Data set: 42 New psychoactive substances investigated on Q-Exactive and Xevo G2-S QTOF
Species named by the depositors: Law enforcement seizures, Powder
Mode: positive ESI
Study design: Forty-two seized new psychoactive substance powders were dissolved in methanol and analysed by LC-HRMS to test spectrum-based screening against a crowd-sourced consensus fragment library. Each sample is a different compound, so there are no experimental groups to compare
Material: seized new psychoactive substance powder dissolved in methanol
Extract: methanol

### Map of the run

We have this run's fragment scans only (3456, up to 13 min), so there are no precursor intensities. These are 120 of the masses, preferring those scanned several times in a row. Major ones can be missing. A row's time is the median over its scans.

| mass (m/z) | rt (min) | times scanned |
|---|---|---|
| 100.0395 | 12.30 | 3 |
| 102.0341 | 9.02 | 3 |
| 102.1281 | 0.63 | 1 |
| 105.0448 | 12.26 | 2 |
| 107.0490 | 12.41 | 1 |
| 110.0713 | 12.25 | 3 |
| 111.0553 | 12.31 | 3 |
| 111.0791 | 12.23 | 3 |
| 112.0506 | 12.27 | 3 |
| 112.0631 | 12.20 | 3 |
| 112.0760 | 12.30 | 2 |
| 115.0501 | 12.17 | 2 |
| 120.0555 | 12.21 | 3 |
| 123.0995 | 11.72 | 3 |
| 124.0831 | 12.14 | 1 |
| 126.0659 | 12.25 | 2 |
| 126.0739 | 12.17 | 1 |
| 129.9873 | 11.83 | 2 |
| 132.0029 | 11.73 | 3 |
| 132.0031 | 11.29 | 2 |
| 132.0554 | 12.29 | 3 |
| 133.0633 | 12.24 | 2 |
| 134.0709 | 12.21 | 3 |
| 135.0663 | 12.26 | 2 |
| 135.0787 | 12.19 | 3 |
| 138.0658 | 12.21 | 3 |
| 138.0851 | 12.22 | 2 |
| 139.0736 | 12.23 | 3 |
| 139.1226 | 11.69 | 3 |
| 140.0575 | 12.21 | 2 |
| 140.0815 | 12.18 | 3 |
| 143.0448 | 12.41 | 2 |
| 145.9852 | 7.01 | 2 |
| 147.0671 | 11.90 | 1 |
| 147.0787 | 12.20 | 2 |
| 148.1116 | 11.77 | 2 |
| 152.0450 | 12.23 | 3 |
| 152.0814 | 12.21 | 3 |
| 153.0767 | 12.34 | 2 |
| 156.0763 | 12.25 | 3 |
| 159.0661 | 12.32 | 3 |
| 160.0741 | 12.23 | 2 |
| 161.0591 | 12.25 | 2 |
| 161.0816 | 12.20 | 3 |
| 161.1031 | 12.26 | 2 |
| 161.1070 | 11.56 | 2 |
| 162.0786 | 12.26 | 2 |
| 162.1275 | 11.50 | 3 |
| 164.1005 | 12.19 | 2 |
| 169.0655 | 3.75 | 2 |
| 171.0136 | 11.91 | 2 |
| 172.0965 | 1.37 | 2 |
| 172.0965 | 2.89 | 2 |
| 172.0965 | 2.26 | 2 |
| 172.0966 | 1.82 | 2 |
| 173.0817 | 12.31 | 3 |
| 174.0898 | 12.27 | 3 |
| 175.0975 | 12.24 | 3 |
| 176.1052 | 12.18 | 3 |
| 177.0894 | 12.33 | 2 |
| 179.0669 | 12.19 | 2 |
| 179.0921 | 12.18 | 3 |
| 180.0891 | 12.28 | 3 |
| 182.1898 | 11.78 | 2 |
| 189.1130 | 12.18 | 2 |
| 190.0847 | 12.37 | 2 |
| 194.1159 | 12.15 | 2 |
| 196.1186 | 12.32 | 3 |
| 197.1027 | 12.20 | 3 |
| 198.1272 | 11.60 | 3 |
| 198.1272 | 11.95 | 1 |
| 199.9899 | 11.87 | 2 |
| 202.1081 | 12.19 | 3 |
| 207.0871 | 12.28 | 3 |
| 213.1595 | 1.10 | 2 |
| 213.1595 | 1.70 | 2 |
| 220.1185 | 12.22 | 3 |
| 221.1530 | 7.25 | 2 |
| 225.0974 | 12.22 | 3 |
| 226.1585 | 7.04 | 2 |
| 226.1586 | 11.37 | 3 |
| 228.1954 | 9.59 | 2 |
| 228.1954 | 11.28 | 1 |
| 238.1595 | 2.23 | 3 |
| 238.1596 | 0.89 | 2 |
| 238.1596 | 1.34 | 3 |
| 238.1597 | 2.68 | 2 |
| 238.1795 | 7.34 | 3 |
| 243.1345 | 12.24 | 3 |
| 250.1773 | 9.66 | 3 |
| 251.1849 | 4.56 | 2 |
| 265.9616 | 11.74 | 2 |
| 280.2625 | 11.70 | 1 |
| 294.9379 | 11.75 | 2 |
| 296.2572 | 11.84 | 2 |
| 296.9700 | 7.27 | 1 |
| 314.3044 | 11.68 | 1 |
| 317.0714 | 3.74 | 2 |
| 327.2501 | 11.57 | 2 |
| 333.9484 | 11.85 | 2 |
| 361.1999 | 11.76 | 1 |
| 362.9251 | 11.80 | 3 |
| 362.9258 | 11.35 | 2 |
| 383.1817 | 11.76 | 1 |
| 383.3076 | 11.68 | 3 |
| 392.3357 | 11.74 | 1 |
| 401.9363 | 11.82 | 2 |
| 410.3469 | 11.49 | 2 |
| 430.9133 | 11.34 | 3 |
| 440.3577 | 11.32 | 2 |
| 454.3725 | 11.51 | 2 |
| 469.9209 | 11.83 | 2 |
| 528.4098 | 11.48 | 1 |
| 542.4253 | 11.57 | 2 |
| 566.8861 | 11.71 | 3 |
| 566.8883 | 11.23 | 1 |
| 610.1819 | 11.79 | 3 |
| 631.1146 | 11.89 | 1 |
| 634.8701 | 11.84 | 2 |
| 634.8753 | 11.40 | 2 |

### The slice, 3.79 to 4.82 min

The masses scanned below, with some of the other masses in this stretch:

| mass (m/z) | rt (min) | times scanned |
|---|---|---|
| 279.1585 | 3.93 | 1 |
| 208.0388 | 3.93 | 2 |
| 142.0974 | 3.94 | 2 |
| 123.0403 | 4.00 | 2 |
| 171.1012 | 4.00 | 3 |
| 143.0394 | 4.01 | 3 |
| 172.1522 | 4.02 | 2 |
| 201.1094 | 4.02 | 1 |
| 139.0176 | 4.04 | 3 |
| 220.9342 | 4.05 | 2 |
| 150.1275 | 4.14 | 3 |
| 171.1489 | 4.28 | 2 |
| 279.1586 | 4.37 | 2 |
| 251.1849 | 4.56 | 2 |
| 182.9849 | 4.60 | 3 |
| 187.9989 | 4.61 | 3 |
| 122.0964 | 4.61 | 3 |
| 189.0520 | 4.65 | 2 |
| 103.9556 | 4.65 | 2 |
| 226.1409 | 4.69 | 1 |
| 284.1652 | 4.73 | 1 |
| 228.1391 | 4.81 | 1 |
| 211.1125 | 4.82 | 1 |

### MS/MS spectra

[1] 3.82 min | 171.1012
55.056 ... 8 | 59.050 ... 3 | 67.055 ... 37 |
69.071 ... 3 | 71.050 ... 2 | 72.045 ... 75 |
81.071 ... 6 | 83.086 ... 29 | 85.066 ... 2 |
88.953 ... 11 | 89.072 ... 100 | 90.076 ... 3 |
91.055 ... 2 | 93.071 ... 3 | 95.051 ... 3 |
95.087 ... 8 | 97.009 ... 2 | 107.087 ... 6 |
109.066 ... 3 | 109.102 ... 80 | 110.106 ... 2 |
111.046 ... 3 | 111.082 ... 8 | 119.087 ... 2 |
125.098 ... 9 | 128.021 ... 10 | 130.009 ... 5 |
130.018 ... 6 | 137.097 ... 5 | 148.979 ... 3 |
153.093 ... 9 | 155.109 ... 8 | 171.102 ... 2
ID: Ion formula C9H15O3+; adduct and structure open. Another ion of the same compound would help confirm this.

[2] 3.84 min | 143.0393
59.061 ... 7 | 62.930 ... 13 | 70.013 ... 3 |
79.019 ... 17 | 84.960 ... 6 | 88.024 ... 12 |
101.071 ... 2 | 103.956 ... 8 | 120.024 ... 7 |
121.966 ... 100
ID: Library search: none. No formula scored well.

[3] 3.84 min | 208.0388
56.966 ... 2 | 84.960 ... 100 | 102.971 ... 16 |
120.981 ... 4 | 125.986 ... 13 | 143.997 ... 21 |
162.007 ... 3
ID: Reads as calcium adduct ion (CaC7H10N3O2+). (p = 0.80)

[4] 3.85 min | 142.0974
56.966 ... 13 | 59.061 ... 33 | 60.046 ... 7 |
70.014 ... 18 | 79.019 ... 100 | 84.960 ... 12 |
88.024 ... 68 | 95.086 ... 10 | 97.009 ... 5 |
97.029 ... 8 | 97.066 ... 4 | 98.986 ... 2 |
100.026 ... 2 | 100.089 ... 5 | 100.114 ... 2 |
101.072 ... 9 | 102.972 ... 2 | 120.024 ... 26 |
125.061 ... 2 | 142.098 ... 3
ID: Likely formula C6H11N3O ([M+H]+, ion C6H12N3O+). Some main peaks are unassigned, so the spectrum may be mixed.

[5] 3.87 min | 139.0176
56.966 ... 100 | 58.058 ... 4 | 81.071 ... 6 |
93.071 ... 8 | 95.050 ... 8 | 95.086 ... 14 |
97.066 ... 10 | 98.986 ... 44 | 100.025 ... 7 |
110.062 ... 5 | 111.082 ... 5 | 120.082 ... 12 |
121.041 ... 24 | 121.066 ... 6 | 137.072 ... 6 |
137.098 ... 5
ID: Reads as calcium adduct ion (CaC4H7N2O+). A better scan would help confirm this. (p = 0.90)

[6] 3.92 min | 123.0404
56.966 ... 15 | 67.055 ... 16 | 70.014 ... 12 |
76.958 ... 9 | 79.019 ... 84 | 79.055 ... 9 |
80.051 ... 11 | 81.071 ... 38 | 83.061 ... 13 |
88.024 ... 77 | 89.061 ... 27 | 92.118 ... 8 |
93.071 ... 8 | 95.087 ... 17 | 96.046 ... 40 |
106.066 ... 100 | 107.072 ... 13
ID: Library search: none. No formula scored well.

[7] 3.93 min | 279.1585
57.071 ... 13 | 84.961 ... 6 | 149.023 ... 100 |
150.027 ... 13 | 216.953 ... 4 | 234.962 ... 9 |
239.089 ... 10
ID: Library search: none. Ranked ion formulas (unconfirmed): C16H23O4+, score 0.63. The first would be C16H22O4 as [M+H]+. Under C16H23O4+: assigned product ions: 149.023 C8H5O3+, 57.071 C4H9+.

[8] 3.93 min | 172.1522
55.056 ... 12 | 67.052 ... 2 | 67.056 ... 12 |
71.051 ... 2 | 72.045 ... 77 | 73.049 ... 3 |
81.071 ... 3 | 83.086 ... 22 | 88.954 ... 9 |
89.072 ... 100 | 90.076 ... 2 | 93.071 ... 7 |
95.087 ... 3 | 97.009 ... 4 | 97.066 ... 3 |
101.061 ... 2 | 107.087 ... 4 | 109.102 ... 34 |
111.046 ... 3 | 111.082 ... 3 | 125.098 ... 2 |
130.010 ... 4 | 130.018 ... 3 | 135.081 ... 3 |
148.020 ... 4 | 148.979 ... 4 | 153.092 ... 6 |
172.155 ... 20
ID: Likely formula C9H18N2O ([M+H]+, ion C9H19N2O+). The selected precursor is its M+1 isotope peak. (p = 0.89)

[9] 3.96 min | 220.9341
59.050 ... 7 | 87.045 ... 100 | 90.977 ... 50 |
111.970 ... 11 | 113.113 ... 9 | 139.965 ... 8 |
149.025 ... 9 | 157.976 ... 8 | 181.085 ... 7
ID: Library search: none. No formula scored well.

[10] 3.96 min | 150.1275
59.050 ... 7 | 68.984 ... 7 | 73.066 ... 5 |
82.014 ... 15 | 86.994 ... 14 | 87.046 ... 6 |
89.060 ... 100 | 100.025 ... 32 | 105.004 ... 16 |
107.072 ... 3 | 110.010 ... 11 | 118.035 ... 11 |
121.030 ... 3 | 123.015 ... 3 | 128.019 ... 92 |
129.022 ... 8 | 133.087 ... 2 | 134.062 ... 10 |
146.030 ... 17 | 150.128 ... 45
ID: Ion formula probably C10H16N+. This spectrum alone may not be enough to confirm it. Some main peaks are unassigned, so the spectrum may be mixed.

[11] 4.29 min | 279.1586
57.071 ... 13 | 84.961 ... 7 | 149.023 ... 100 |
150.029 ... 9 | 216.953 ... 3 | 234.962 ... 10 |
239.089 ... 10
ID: Likely formula C16H22O4 ([M+H]+, ion C16H23O4+). (p = 0.97). Class: Benzene and substituted derivatives.
Peak assignments: 57.071 C4H9+ | 149.023 C8H5O3+

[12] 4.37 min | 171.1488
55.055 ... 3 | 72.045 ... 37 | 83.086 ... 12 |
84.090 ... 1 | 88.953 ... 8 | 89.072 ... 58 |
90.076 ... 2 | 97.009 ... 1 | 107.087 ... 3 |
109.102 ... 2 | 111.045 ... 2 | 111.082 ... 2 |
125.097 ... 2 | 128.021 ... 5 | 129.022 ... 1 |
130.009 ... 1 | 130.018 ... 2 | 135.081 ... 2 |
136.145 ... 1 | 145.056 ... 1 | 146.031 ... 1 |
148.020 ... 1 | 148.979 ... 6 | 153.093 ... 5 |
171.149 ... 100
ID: Likely formula C9H18N2O ([M+H]+, ion C9H19N2O+). (p = 0.90).
Chance of each structure for C9H18N2O [M+H]+: 3-Cyclohexyl-1,1-dimethylurea, CN(C)C(=O)NC1CCCCC1: 49% | none of these: 51%
Peak assignments: 55.055 C4H7+ | 72.045 C3H6NO+ loss of C6H13N | 83.086 C6H11+ loss of C3H8N2O | 89.072 C3H9N2O+ loss of C6H10 | 107.087 C8H11+ | 171.149 C9H19N2O+ precursor

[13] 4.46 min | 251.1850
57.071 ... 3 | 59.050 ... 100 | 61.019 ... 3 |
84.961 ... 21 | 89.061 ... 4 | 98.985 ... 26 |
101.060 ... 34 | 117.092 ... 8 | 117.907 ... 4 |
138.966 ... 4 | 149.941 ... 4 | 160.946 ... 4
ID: Likely formula C12H26O5 ([M+H]+, ion C12H27O5+). (p = 0.98). Class: Organooxygen compounds.
Chance of each structure for C12H26O5 [M+H]+: Tetrapropylene glycol, CC(O)COC(C)COC(C)COC(C)CO: 22% | CC(O)COC(C)COCC(C)OCC(C)O: 4% | none of these: 74%
Peak assignments: 59.050 C3H7O+ | 101.060 C5H9O2+ | 117.092 C6H13O2+

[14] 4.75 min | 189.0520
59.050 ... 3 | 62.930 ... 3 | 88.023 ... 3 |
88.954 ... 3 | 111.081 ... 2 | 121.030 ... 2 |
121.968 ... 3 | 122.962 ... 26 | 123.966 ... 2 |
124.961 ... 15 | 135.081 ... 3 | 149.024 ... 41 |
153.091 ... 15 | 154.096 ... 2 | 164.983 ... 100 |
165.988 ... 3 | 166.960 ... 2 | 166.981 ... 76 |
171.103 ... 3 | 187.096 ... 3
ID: Ion formula probably C6H14KO4+. Another ion of the same compound would help confirm this. Some main peaks are unassigned, so the spectrum may be mixed.

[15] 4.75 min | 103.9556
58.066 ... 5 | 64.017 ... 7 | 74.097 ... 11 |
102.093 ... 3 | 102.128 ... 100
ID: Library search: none. No formula scored well.

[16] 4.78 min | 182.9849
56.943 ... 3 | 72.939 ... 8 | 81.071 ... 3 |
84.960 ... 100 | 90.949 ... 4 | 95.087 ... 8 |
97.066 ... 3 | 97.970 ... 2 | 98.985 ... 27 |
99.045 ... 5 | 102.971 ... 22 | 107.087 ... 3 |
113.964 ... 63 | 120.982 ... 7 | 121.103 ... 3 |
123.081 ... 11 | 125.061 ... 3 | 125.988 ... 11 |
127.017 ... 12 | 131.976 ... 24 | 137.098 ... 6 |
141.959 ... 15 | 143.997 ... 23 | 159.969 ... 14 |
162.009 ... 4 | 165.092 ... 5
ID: Likely inorganic or metal-containing ion. A better scan would help confirm this. (p = 0.78)

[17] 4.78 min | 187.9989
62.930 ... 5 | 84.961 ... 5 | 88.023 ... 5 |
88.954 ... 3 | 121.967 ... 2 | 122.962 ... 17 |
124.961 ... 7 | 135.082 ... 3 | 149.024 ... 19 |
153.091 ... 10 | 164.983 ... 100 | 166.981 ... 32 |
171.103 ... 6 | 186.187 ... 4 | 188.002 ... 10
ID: Likely inorganic or metal-containing ion. (p = 0.80)

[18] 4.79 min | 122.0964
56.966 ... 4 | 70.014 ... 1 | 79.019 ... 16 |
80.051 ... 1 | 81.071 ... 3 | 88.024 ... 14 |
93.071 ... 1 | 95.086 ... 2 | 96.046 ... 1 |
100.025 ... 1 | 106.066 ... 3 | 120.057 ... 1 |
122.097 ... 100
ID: Ion formula C8H12N+; adduct and structure open. A better scan would help confirm this.

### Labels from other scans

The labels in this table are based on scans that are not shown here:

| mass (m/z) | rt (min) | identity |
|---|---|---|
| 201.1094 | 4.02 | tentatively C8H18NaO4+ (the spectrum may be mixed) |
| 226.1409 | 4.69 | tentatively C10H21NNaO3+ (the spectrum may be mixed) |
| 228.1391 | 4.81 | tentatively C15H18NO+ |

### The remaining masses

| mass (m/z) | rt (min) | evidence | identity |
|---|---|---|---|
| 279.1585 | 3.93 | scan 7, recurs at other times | unknown (perhaps background, or a peak's tail) |
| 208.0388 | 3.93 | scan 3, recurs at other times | probably a calcium adduct ion (perhaps background, or a peak's tail) |
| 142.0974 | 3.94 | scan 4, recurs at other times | probably C6H11N3O [M+H]+ (the spectrum may be mixed) (perhaps background, or a peak's tail) |
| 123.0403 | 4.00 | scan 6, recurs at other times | unknown (perhaps background, or a peak's tail) |
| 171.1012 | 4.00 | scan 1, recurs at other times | probably C9H15O3+ (perhaps background, or a peak's tail) |
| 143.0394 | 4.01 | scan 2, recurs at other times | unknown (perhaps background, or a peak's tail) |
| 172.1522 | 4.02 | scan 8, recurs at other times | perhaps an isotope peak of C9H19N2O+ (perhaps background, or a peak's tail) |
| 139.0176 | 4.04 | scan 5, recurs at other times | probably a calcium adduct ion (perhaps background, or a peak's tail) |
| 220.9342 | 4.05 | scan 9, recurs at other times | unknown (perhaps background, or a peak's tail) |
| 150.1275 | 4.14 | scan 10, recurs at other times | tentatively C10H16N+ (the spectrum may be mixed) (perhaps background, or a peak's tail) |
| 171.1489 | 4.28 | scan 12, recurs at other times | probably C9H18N2O [M+H]+ (perhaps background, or a peak's tail) |
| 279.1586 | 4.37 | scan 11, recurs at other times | probably C16H22O4 [M+H]+ (perhaps background, or a peak's tail) |
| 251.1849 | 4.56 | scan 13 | probably C12H26O5 [M+H]+ |
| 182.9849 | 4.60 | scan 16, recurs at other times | probably an inorganic or metal-containing ion (perhaps background, or a peak's tail) |
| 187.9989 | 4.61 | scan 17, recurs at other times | probably an inorganic or metal-containing ion (perhaps background, or a peak's tail) |
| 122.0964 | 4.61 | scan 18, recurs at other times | probably C8H12N+ (perhaps background, or a peak's tail) |
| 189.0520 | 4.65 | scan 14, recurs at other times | tentatively C6H14KO4+ (the spectrum may be mixed) (perhaps background, or a peak's tail) |
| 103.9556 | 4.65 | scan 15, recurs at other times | unknown (perhaps background, or a peak's tail) |
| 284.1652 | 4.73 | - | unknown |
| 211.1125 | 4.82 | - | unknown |